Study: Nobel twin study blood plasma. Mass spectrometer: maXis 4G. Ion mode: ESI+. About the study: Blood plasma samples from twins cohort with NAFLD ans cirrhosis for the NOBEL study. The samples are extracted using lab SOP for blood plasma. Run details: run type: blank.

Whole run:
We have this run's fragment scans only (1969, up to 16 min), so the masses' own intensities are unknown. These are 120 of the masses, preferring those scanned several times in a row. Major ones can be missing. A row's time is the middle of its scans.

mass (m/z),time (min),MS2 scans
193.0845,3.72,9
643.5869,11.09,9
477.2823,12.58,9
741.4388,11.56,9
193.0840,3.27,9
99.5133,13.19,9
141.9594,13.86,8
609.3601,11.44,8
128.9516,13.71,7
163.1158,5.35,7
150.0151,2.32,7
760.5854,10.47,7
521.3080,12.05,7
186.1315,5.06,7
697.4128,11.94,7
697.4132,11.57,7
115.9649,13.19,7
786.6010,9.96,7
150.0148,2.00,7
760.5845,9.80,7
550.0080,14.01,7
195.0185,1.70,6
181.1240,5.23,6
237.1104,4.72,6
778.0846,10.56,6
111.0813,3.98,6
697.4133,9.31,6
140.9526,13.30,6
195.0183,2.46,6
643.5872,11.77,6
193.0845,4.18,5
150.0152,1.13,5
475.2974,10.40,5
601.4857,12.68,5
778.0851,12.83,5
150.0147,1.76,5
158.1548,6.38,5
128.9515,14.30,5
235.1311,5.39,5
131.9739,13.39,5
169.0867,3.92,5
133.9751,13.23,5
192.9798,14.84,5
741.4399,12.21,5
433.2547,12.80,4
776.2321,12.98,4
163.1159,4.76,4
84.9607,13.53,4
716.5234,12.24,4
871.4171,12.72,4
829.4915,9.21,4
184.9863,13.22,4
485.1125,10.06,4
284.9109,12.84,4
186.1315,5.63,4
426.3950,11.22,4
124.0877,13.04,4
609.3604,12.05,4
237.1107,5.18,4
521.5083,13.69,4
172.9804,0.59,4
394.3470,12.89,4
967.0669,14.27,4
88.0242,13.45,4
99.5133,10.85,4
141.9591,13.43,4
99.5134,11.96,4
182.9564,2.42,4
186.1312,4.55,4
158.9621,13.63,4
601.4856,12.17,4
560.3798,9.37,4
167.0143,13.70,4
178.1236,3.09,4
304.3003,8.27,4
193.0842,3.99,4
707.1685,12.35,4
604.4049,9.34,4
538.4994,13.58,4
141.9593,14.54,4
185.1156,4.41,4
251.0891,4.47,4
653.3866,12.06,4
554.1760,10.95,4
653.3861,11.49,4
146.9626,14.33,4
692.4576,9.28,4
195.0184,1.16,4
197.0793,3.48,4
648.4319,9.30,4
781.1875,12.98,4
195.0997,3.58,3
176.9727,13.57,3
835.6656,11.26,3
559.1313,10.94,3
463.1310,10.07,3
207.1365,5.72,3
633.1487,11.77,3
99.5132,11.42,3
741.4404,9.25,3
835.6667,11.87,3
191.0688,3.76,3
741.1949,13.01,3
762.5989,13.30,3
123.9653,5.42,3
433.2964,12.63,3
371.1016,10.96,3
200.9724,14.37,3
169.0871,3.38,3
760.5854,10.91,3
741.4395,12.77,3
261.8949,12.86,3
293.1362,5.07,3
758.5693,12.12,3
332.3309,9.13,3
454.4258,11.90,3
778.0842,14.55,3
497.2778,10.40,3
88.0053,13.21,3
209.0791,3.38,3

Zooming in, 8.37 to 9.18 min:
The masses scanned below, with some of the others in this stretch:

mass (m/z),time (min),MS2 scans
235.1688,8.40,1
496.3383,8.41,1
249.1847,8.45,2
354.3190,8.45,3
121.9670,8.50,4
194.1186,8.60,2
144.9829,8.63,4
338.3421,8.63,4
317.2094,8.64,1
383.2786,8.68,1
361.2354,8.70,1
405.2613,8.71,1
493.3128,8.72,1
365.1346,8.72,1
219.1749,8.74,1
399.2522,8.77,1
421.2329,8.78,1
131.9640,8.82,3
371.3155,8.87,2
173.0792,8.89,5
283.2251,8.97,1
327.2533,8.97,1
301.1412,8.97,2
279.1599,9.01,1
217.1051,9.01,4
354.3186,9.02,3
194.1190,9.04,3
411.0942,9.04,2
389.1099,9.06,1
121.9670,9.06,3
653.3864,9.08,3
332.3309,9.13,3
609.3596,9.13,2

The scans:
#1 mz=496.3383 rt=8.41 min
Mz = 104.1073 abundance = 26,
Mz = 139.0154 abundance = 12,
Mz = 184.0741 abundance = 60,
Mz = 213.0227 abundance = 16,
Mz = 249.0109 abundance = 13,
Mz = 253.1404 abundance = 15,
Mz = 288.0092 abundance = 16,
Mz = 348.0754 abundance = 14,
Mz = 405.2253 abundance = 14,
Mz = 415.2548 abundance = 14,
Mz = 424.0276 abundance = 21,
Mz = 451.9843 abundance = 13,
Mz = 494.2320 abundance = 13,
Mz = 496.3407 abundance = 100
[M+H]+ of LPC 16:0, C24H50NO7P (rule-based lipid annotation).
Assigned peaks: m/z 496.3407 C24H51NO7P+ (precursor) | m/z 184.0741 C5H15NO4P+ | m/z 139.0154 C3H8O4P+ | m/z 104.1073 C5H14NO+

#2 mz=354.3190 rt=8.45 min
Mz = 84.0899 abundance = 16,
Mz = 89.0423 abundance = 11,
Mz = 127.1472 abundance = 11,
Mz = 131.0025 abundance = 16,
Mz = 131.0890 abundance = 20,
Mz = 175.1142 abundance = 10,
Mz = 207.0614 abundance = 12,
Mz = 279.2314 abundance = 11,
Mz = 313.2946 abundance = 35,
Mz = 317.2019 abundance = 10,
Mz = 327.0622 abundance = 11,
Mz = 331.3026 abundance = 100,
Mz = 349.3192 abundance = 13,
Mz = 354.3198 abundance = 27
Not annotated.

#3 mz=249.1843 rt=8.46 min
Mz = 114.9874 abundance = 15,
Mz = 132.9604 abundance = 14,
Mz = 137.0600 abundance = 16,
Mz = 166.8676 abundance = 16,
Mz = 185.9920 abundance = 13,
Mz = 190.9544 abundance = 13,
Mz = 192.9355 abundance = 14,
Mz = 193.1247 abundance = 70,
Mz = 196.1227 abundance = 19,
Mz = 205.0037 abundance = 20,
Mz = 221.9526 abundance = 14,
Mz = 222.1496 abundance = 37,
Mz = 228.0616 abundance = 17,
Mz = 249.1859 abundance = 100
Ion formula probably C16H25O2+. A better scan would help confirm this. Much of the strong signal is not assigned to this ion.

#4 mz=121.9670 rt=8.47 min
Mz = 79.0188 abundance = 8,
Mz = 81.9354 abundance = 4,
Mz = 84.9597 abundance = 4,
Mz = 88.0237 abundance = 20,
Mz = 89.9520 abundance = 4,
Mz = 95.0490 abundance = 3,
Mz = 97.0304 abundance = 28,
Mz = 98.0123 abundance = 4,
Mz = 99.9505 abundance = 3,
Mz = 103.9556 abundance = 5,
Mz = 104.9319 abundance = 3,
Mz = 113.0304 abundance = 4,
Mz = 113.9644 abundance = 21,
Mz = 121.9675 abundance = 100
Likely inorganic or metal-containing ion. A better scan would help confirm this. (p = 0.78)

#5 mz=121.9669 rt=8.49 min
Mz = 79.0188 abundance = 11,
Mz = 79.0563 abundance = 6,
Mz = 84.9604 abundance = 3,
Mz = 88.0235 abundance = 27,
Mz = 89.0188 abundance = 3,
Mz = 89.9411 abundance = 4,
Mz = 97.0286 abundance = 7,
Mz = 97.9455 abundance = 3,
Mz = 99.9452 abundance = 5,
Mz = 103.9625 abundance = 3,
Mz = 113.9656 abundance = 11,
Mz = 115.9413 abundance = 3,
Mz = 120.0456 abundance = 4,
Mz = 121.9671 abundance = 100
Likely inorganic or metal-containing ion. A better scan would help confirm this. (p = 0.78)

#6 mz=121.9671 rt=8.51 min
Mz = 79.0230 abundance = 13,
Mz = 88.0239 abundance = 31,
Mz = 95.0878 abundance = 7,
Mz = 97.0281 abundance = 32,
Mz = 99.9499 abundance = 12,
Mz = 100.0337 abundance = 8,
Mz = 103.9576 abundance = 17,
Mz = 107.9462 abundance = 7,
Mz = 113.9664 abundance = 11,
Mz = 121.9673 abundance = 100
Likely inorganic or metal-containing ion. A better scan would help confirm this. (p = 0.78)

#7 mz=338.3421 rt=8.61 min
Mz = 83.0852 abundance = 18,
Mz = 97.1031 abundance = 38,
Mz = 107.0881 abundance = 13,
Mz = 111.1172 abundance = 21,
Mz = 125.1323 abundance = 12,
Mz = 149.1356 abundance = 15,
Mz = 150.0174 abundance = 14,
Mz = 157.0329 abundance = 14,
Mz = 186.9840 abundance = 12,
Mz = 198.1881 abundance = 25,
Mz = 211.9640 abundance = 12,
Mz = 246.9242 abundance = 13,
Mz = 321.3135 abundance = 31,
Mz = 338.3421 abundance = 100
Ion formula probably C22H44NO+.

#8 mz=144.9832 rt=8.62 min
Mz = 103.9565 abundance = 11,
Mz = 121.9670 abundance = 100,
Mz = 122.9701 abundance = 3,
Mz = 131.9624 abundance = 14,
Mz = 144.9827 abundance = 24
Ion formula probably C5H2N2NaS+. This spectrum alone may not be enough to confirm it. Much of the strong signal is not assigned to this ion.

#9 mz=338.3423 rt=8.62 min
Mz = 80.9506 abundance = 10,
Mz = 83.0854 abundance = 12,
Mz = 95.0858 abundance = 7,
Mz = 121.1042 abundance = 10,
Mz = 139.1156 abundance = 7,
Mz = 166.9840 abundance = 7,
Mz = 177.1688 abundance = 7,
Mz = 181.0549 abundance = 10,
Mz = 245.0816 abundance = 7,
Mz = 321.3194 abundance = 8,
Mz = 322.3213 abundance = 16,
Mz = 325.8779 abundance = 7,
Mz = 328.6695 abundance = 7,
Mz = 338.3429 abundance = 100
Ion formula probably C22H44NO+.

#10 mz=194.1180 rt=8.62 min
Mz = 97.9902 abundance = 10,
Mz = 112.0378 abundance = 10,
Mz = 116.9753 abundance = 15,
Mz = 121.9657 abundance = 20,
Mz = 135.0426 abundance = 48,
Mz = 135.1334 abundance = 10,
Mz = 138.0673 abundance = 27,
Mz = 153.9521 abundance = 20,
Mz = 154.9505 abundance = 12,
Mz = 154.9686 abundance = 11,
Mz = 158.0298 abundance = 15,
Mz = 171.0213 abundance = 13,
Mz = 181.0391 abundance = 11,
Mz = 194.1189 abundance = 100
Ion formula probably C11H16NO2+.

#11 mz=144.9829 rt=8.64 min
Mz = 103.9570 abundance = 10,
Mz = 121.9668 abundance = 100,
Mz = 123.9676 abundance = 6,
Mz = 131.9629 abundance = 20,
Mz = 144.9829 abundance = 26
Ion formula probably C5H2N2NaS+. This spectrum alone may not be enough to confirm it. Much of the strong signal is not assigned to this ion.

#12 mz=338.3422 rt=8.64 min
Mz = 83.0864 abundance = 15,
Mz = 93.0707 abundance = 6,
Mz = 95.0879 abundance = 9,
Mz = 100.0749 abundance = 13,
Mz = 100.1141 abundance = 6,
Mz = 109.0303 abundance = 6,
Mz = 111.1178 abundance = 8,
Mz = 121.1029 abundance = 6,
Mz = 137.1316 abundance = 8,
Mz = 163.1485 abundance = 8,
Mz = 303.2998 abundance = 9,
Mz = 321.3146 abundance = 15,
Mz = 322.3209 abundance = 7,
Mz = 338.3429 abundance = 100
Likely the lipid FA 22:1 amide (C22H43NO, [M+H]+).

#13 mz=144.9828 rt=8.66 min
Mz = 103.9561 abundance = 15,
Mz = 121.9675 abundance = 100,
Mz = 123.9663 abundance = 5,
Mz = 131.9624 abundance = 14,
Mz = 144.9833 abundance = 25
Likely inorganic or metal-containing ion. A better scan would help confirm this. (p = 0.65)

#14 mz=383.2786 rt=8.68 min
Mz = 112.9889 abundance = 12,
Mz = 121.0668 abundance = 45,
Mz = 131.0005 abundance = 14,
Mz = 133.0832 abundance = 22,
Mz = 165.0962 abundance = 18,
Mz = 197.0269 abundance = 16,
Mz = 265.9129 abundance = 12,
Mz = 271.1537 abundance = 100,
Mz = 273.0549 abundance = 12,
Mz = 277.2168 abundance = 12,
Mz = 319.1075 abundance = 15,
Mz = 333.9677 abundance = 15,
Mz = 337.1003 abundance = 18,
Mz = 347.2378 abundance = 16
Composition C22H39O5+; not identified further. Much of the strong signal is not assigned to this ion.

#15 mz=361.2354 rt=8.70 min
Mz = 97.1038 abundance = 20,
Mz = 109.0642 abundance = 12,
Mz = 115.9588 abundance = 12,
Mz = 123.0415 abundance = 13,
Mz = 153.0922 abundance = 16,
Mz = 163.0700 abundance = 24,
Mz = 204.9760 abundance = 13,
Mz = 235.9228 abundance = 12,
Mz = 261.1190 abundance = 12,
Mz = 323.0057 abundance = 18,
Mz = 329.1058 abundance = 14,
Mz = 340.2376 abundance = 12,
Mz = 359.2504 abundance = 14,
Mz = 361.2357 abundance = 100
Ion formula probably C20H34NaO4+. This ion alone may not settle the call. Much of the strong signal is not assigned to this ion.

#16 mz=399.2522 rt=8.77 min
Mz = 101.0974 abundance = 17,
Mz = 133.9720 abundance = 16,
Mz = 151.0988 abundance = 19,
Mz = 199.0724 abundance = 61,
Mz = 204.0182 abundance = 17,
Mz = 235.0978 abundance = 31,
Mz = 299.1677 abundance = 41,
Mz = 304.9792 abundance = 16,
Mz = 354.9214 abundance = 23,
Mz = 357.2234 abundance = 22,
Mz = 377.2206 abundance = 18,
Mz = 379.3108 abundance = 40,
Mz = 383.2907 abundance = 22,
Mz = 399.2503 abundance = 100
Ion formula probably C18H40O7P+. A better scan would help confirm this. Much of the strong signal is not assigned to this ion.

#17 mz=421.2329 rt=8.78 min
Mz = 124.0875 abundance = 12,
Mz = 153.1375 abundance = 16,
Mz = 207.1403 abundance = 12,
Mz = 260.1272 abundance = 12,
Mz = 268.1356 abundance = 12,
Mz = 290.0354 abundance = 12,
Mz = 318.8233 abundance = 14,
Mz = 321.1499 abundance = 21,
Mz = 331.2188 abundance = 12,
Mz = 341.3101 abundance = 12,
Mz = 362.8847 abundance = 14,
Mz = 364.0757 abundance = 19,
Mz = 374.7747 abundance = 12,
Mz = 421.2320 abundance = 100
Ion formula probably C18H39NaO7P+. A better scan would help confirm this. Much of the strong signal is not assigned to this ion.

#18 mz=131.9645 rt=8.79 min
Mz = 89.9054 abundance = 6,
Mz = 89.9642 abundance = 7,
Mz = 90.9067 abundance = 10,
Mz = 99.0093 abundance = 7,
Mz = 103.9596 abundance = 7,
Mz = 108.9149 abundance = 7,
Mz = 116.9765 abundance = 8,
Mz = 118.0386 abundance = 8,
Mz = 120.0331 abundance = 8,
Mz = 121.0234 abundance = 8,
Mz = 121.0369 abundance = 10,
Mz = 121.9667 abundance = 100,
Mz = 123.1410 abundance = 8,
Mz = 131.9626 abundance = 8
Likely inorganic or metal-containing ion. (p = 0.80)

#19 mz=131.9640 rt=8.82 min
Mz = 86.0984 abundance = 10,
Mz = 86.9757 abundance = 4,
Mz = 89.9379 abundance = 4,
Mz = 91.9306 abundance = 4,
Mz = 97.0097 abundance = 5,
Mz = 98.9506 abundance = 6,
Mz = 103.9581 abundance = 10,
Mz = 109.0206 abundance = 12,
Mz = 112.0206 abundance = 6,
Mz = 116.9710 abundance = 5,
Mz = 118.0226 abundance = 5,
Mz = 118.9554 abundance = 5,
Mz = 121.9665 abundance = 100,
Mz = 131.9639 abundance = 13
Likely inorganic or metal-containing ion. (p = 0.80)

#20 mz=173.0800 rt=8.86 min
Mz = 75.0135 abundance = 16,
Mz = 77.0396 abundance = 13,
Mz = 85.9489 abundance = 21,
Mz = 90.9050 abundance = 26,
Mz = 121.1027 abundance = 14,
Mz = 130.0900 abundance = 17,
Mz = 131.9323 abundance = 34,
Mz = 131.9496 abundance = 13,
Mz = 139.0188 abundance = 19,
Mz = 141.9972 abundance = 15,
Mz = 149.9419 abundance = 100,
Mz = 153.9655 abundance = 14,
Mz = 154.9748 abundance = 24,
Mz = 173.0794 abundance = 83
Ion formula probably C8H13O4+. May be an in-source fragment. Much of the strong signal is not assigned to this ion.

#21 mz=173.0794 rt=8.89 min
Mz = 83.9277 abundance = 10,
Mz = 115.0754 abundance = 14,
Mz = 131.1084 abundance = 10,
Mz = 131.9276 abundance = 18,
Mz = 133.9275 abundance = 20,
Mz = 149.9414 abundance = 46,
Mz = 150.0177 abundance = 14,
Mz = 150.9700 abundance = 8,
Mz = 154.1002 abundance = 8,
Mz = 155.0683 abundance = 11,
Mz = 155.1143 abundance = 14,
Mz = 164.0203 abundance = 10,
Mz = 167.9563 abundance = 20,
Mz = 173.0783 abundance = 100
Losses from the precursor: H2O to 155.0683.

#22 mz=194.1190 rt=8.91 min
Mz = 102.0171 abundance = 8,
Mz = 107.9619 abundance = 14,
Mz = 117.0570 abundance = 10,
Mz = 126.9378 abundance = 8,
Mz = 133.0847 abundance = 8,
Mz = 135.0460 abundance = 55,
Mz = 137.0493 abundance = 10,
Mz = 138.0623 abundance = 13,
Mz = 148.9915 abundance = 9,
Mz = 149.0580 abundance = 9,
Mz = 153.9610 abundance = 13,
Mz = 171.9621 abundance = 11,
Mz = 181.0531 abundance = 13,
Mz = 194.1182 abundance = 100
Losses from the precursor: C3H9N to 135.0460.

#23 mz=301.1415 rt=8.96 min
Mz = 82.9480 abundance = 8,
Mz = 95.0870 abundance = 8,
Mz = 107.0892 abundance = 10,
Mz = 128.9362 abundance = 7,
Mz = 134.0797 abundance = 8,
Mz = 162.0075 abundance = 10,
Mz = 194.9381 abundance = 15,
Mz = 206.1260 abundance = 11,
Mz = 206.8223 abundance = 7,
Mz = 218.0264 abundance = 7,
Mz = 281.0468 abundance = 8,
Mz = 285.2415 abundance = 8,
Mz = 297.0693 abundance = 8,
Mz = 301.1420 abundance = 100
Ion formula probably C16H22NaO4+. A better scan would help confirm this.

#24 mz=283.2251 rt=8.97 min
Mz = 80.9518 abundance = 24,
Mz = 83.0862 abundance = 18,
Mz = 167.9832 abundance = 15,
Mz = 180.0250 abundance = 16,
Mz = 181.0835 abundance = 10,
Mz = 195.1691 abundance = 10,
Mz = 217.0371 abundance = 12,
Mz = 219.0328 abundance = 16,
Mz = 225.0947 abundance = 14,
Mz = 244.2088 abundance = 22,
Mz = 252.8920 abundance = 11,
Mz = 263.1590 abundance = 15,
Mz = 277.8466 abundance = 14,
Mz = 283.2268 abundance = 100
Unassigned.

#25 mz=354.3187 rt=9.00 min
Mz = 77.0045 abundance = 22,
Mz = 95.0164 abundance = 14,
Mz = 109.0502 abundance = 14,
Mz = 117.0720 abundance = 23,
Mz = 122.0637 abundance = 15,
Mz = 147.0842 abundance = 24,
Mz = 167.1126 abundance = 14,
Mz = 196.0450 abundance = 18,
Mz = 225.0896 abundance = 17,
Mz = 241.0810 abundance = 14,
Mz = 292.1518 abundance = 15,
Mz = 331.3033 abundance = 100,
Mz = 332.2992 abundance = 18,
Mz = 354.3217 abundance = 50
Unassigned.

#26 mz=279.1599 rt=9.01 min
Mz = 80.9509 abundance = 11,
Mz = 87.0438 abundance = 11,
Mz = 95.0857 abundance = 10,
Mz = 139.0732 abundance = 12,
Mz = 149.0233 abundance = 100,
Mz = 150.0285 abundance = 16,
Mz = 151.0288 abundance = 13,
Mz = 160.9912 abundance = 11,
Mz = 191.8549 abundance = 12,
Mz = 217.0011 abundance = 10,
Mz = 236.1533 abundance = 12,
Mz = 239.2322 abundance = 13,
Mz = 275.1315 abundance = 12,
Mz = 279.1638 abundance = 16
Ion C16H23O4+, likely [M+H]+ of C16H22O4; structure open.

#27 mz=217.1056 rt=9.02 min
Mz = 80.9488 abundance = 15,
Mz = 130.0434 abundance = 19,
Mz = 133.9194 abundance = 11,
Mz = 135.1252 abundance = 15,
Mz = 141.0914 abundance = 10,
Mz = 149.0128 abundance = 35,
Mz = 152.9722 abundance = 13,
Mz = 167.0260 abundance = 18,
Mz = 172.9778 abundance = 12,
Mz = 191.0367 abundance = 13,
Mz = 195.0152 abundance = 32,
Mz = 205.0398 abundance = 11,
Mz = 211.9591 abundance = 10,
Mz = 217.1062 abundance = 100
No confident match or formula.

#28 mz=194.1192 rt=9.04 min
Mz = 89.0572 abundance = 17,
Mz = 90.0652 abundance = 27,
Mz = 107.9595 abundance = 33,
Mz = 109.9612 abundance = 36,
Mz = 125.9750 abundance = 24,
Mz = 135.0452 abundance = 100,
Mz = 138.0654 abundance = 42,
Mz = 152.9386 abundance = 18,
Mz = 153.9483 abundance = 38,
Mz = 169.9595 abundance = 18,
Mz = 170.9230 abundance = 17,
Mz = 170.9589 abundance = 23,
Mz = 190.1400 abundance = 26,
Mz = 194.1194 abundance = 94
Losses from the precursor: C3H9N to 135.0452.

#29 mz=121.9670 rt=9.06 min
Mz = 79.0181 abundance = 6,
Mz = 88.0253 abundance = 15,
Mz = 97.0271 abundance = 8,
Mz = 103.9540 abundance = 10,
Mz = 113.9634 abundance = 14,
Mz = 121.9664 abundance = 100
Likely inorganic or metal-containing ion. (p = 0.80)

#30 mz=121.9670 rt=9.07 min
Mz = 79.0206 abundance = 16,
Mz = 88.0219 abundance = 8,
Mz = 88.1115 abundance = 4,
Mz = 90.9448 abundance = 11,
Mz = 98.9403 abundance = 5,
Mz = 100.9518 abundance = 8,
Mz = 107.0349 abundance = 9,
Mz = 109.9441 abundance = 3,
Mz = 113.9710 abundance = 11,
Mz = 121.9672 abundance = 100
Likely inorganic or metal-containing ion. A better scan would help confirm this. (p = 0.78)

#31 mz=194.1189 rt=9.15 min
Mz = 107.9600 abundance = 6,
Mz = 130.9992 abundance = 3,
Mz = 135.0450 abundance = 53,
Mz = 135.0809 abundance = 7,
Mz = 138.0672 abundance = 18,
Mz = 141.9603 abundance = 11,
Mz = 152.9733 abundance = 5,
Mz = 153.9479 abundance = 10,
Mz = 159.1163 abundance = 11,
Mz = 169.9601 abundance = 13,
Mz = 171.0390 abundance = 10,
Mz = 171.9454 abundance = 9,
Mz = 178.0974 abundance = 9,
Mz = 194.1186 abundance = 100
Ion formula probably C11H16NO2+. A better scan would help confirm this.

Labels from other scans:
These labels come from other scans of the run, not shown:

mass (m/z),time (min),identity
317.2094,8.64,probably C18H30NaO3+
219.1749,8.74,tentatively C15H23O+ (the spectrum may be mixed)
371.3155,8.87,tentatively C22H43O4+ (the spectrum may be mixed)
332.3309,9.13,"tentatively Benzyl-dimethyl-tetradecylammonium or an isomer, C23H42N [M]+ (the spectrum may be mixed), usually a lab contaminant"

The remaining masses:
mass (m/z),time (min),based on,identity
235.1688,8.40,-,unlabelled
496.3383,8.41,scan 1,"LPC 16:0, C24H50NO7P [M+H]+"
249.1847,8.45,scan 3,tentatively C16H25O2+ (the spectrum may be mixed)
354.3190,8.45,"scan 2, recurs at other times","unlabelled (perhaps background, or a peak's tail)"
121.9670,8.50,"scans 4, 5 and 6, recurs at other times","probably an inorganic or metal-containing ion (perhaps background, or a peak's tail)"
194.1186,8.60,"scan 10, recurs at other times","tentatively C11H16NO2+ (perhaps background, or a peak's tail)"
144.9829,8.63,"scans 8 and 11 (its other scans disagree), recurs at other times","tentatively C5H2N2NaS+ (the spectrum may be mixed) (perhaps background, or a peak's tail)"
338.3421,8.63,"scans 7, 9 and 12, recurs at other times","likely FA 22:1 amide, C22H43NO [M+H]+, usually a lab contaminant (perhaps background, or a peak's tail)"
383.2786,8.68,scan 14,probably C22H39O5+ (the spectrum may be mixed)
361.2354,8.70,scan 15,tentatively C20H34NaO4+ (the spectrum may be mixed)
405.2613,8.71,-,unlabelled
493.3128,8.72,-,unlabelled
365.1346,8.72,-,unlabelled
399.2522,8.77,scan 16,tentatively C18H40O7P+ (the spectrum may be mixed)
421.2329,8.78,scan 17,tentatively C18H39NaO7P+ (the spectrum may be mixed)
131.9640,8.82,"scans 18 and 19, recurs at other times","probably an inorganic or metal-containing ion (perhaps background, or a peak's tail)"
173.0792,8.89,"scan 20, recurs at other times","tentatively C8H13O4+ (the spectrum may be mixed) (perhaps background, or a peak's tail)"
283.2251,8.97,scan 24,unlabelled
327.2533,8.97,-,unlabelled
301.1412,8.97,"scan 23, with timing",probably [M+Na]+ of the molecule that gives 279.1599 (C16H22O4)
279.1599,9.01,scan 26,probably C16H22O4 [M+H]+
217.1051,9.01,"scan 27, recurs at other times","unlabelled (perhaps background, or a peak's tail)"
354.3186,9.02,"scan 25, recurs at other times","unlabelled (perhaps background, or a peak's tail)"
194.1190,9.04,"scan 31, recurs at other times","tentatively C11H16NO2+ (perhaps background, or a peak's tail)"
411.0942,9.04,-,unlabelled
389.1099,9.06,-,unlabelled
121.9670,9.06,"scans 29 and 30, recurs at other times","probably an inorganic or metal-containing ion (perhaps background, or a peak's tail)"
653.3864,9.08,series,"probably a PEG-type polymer or detergent, in a series with steps of C2H4O"
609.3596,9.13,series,"probably a PEG-type polymer or detergent, in a series with steps of C2H4O"

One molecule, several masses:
- At 9.01 min, 2 masses probably come from one molecule, C16H22O4: 279.1599 [M+H]+ and 301.1412 [M+Na]+.